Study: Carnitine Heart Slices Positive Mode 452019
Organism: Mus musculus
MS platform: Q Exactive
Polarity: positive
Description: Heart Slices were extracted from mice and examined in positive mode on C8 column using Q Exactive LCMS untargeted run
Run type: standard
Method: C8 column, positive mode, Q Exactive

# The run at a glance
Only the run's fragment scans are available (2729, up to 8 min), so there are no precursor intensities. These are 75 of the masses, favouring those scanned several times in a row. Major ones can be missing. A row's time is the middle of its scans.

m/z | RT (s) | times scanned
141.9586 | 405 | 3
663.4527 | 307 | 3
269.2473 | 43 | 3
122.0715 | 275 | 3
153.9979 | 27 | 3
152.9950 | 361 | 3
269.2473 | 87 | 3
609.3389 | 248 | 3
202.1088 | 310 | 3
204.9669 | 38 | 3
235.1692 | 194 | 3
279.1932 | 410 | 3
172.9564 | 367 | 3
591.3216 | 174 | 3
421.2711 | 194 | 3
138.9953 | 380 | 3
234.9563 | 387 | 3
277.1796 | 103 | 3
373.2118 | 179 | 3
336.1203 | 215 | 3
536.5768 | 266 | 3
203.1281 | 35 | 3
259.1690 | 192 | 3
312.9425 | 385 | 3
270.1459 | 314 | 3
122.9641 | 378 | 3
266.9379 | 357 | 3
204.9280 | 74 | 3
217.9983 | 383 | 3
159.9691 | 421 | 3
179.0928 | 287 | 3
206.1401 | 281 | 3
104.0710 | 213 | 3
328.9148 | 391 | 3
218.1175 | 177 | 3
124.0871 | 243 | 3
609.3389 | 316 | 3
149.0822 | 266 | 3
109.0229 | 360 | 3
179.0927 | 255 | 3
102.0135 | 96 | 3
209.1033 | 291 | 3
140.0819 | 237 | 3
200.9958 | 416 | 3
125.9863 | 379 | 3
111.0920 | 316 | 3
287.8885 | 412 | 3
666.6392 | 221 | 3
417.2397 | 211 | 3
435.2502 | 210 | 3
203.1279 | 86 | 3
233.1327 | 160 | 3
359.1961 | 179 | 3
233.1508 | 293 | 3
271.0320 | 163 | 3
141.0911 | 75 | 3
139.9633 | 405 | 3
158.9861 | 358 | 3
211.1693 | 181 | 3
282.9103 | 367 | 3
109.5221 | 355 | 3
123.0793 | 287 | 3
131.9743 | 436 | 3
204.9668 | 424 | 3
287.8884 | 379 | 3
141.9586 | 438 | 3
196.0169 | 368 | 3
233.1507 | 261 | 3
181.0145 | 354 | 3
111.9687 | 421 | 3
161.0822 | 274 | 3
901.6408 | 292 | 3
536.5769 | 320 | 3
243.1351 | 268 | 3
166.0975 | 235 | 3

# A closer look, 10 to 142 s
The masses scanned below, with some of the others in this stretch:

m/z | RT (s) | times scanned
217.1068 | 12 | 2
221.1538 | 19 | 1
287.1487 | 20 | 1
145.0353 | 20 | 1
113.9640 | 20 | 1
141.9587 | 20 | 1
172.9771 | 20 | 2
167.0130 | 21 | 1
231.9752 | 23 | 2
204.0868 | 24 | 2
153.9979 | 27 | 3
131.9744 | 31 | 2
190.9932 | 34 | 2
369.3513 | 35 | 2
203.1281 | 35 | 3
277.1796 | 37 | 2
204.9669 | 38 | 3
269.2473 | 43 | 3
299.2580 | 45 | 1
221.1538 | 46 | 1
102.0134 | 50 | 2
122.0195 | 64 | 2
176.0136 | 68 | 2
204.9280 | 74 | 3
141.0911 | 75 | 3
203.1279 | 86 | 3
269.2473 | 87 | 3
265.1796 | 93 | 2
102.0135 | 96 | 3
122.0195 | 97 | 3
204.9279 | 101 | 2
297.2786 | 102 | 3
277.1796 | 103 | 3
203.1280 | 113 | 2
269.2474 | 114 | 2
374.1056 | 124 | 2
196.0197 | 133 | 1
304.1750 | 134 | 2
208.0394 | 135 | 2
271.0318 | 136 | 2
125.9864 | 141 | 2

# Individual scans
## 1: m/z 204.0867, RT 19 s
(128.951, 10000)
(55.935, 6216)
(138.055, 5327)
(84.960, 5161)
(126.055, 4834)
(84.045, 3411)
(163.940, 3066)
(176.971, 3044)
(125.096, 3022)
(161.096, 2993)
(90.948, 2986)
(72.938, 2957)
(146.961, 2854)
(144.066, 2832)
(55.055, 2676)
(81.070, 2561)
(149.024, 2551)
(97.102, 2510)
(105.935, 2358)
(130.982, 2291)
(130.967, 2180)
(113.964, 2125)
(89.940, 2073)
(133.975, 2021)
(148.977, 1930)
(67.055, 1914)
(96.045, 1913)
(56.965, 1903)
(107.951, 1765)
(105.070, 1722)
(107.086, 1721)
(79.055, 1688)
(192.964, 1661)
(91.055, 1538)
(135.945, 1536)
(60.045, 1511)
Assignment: Composition C8H14NO5+; not identified further. A better scan would help confirm this. Much of the strong signal is not assigned to this ion.

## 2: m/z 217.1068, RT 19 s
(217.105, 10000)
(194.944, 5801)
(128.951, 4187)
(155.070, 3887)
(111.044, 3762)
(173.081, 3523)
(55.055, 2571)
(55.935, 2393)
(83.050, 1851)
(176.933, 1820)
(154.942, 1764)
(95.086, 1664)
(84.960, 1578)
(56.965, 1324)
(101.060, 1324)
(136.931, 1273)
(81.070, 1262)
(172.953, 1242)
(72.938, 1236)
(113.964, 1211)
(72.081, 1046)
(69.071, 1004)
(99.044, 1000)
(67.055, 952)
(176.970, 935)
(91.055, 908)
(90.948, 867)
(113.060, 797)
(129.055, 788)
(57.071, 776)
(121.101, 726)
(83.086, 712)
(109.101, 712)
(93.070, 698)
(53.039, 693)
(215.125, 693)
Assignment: Losses from the precursor: C6H10O5 to 55.055. Small ions: 173.081 C8H13O4+, 155.070 C8H11O3+, 129.055 C6H9O3+, 113.060 C6H9O2+, 111.044 C6H7O2+, 109.101 C8H13+, 101.060 C5H9O2+, 99.044 C5H7O2+, 95.086 C7H11+, 93.070 C7H9+, 91.055 C7H7+, 83.086 C6H11+, 83.050 C5H7O+, 81.070 C6H9+. Often a marker: 91.055 (benzyl or tropylium); isomers are possible.

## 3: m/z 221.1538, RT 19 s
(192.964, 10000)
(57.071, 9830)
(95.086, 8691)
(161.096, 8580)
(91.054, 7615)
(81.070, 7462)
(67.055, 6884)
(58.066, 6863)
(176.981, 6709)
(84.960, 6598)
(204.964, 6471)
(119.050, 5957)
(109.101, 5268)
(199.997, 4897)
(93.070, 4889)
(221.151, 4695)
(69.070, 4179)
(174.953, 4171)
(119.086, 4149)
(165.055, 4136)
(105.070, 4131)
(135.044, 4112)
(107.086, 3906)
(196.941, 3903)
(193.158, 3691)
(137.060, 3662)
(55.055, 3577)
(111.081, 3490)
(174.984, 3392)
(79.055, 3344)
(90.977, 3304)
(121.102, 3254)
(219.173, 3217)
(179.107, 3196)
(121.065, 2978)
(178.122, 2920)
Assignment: Ion formula probably C14H21O2+. Confidence 0.82.
Fragment ions:
  221.151 precursor
  193.158 C13H21O+ (loss of CO)
  179.107 C11H15O2+ (loss of C3H6)
  161.096 C11H13O+ (loss of C3H8O)
  137.060 C8H9O2+ (loss of C6H12)
  135.044 C8H7O2+ (loss of C6H14)
  121.102 C9H13+
  121.065 C8H9O+
  119.086 C9H11+
  119.050 C8H7O+
  111.081 C7H11O+
  109.101 C8H13+
  107.086 C8H11+
  105.070 C8H9+
  95.086 C7H11+
  93.070 C7H9+
  91.054 C7H7+
  81.070 C6H9+
  79.055 C6H7+
  69.070 C5H9+
  67.055 C5H7+
  57.071 C4H9+
  55.055 C4H7+

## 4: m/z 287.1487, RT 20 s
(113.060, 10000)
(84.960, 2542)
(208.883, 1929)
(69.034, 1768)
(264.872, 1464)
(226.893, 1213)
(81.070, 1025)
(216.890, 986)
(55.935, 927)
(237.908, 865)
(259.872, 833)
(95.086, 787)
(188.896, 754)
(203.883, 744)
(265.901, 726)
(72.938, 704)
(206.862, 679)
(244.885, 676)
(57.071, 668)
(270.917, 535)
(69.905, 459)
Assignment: Tentatively C=C(C)C(=O)OCCOCCOCCOC(=O)C(=C)C (C14H22O6, [M+H]+). A better scan would help confirm this. Confidence 0.62.
Fragment ions:
  113.060 C6H9O2+
  95.086 C7H11+
  81.070 C6H9+
  69.034 C4H5O+
  57.071 C4H9+
Structure candidates for C14H22O6 [M+H]+, most likely first:
  0.62 C=C(C)C(=O)OCCOCCOCCOC(=O)C(=C)C
  0.38 other

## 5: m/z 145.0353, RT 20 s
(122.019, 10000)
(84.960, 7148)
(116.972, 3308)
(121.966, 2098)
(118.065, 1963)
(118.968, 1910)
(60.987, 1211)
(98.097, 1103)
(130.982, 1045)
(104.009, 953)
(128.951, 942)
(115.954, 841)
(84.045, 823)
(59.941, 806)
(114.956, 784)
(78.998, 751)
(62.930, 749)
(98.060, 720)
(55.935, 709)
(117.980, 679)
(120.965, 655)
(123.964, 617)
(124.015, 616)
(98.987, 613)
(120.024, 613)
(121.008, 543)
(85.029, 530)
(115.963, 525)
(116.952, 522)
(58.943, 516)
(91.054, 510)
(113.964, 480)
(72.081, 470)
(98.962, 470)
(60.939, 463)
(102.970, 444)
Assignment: Small ions: 85.029 C4H5O2+.

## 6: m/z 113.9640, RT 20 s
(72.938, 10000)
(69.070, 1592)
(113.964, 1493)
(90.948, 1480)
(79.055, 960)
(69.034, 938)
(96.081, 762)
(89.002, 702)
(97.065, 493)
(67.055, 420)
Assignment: Reads as iron adduct ion (FeC2H4NO+). Confidence 0.97.

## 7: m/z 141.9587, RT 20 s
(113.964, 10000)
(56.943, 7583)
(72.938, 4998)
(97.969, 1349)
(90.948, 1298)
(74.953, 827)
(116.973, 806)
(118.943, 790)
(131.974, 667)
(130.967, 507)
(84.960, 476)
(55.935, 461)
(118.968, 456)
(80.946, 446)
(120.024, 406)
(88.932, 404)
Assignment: Reads as inorganic or metal-containing ion. Confidence 0.80.

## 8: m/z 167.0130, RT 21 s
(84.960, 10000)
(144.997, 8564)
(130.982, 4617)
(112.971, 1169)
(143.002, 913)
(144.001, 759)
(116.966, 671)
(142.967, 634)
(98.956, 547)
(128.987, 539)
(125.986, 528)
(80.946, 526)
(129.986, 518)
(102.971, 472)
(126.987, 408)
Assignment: Reads as inorganic or metal-containing ion. Confidence 0.80.

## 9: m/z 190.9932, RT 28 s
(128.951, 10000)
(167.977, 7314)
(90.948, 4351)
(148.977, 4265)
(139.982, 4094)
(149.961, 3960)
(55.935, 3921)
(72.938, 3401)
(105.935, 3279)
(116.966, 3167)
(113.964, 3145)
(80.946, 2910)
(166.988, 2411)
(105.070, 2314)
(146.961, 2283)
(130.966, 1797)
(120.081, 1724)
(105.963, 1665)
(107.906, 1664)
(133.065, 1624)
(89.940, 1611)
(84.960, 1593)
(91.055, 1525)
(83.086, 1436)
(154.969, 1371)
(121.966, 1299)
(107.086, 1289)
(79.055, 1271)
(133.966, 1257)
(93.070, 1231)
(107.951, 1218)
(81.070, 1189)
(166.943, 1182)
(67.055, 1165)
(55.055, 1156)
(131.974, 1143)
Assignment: Reads as inorganic or metal-containing ion. Confidence 0.80.

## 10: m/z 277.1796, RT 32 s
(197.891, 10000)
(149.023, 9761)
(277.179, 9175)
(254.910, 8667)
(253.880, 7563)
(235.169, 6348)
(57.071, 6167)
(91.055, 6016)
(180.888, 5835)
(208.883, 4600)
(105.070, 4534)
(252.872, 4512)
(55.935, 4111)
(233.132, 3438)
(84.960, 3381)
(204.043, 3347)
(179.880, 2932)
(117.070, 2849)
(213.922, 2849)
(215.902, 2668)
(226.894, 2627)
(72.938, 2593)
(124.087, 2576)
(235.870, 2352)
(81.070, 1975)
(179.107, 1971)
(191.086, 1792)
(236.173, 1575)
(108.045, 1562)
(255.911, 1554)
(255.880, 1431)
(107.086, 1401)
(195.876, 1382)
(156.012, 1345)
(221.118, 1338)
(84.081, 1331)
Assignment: Losses from the precursor: C2H2O to 235.169, C4H8 to 221.118. Small ions: 117.070 C9H9+, 107.086 C8H11+, 105.070 C8H9+, 91.055 C7H7+, 84.081 C5H10N+, 81.070 C6H9+. Often a marker: 91.055 (benzyl or tropylium); isomers are possible.

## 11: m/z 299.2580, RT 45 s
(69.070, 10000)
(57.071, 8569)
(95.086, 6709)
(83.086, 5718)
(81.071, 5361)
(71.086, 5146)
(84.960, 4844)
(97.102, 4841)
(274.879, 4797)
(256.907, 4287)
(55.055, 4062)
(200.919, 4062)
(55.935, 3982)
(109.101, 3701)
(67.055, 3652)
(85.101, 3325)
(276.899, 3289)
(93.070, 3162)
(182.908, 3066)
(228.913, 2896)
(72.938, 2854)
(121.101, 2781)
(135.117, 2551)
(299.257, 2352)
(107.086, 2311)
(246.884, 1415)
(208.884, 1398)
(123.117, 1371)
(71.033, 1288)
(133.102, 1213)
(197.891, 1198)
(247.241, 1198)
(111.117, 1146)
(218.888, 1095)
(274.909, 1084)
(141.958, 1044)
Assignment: Composition C18H35O3+; not identified further. Confidence 0.99.
Fragment ions:
  299.257 precursor
  135.117 C10H15+
  133.102 C10H13+
  123.117 C9H15+
  121.101 C9H13+
  111.117 C8H15+
  109.101 C8H13+
  107.086 C8H11+
  97.102 C7H13+
  95.086 C7H11+
  93.070 C7H9+
  85.101 C6H13+
  83.086 C6H11+
  81.071 C6H9+
  71.086 C5H11+
  69.070 C5H9+
  67.055 C5H7+
  57.071 C4H9+
  55.055 C4H7+

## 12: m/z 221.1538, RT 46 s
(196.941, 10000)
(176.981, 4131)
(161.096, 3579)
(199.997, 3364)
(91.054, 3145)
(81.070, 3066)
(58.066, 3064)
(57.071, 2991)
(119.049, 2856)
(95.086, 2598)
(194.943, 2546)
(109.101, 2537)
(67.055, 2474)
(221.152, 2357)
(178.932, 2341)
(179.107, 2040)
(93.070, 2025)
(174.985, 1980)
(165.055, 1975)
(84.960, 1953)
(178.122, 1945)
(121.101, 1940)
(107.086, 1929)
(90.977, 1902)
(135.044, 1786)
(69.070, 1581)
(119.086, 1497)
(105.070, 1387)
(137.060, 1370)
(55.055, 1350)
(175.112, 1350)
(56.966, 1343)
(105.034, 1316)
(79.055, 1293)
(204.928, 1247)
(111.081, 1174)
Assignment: Ion formula probably C14H21O2+. This spectrum alone may not be enough to confirm it. Confidence 0.62.
Fragment ions:
  221.152 precursor
  179.107 C11H15O2+ (loss of C3H6)
  175.112 C12H15O+ (loss of C2H6O)
  161.096 C11H13O+ (loss of C3H8O)
  137.060 C8H9O2+ (loss of C6H12)
  135.044 C8H7O2+ (loss of C6H14)
  121.101 C9H13+
  119.086 C9H11+
  119.049 C8H7O+
  111.081 C7H11O+
  109.101 C8H13+
  107.086 C8H11+
  105.070 C8H9+
  105.034 C7H5O+
  95.086 C7H11+
  93.070 C7H9+
  91.054 C7H7+
  81.070 C6H9+
  79.055 C6H7+
  69.070 C5H9+
  67.055 C5H7+
  57.071 C4H9+
  55.055 C4H7+

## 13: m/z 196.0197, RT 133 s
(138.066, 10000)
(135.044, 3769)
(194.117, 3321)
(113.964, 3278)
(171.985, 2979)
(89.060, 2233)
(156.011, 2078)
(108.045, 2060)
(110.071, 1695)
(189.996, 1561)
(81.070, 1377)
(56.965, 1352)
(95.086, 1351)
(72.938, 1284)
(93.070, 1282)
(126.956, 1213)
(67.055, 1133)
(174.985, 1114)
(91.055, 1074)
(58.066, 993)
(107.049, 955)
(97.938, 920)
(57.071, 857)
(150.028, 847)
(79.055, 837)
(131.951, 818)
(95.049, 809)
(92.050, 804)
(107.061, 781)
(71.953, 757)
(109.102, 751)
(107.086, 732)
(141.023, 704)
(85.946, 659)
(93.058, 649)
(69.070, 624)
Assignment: Small ions: 108.045 C6H6NO+, 92.050 C6H6N+.

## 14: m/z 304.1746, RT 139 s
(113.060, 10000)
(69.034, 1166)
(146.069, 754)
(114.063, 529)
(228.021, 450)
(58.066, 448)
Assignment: Likely C=C(C)C(=O)OCCOCCOCCOC(=O)C(=C)C (C14H22O6, [M+NH4]+). Confidence 0.73.
Fragment ions:
  113.060 C6H9O2+ (*CCOC(=O)C(=C)C)
  69.034 C4H5O+ (*C(=O)C(=C)C)
Structure candidates for C14H22O6 [M+NH4]+, most likely first:
  0.73 C=C(C)C(=O)OCCOCCOCCOC(=O)C(=C)C
  0.27 other

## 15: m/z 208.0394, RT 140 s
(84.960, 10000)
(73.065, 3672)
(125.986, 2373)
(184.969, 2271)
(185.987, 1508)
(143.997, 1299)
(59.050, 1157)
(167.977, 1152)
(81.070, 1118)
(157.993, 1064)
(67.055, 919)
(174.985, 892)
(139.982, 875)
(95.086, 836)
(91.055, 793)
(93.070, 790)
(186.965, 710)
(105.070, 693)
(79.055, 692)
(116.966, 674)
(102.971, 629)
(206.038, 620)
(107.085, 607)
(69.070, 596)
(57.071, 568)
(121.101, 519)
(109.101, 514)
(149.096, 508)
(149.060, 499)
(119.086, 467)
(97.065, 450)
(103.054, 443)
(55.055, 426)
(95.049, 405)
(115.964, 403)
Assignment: Not annotated.

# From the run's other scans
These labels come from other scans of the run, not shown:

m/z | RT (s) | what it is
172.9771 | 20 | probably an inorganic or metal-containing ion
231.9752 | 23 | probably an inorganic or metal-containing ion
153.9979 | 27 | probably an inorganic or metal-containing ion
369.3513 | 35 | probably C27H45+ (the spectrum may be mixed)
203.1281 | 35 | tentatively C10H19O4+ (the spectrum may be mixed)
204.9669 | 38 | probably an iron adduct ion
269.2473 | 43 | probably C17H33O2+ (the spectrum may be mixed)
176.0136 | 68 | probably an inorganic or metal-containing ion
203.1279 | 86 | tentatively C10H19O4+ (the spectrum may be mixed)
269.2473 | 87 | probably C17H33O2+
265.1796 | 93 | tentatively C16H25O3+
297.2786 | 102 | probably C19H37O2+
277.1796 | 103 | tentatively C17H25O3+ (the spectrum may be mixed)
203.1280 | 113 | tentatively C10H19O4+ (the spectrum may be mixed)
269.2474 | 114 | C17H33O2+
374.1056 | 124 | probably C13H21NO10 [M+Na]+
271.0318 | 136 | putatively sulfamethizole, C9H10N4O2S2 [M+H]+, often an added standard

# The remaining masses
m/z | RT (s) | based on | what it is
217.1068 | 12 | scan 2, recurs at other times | unassigned (perhaps background, or a peak's tail)
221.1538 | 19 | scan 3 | tentatively C14H21O2+
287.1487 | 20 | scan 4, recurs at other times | tentatively C=C(C)C(=O)OCCOCCOCCOC(=O)C(=C)C, C14H22O6 [M+H]+, usually a lab contaminant (perhaps background, or a peak's tail)
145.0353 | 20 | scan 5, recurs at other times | unassigned (perhaps background, or a peak's tail)
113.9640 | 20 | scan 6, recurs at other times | probably an iron adduct ion (perhaps background, or a peak's tail)
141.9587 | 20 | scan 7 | probably an inorganic or metal-containing ion
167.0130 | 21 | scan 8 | probably an inorganic or metal-containing ion
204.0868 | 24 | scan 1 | probably C8H14NO5+ (the spectrum may be mixed)
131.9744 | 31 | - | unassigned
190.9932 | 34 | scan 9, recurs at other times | probably an inorganic or metal-containing ion (perhaps background, or a peak's tail)
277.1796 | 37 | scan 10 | unassigned
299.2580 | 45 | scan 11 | C18H35O3+
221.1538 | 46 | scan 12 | tentatively C14H21O2+
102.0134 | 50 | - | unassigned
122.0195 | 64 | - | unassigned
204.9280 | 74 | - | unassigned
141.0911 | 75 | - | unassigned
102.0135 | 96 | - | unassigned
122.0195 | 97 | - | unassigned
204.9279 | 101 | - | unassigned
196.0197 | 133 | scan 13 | unassigned
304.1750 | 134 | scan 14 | likely C=C(C)C(=O)OCCOCCOCCOC(=O)C(=C)C, C14H22O6 [M+NH4]+, usually a lab contaminant
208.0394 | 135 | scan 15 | unassigned
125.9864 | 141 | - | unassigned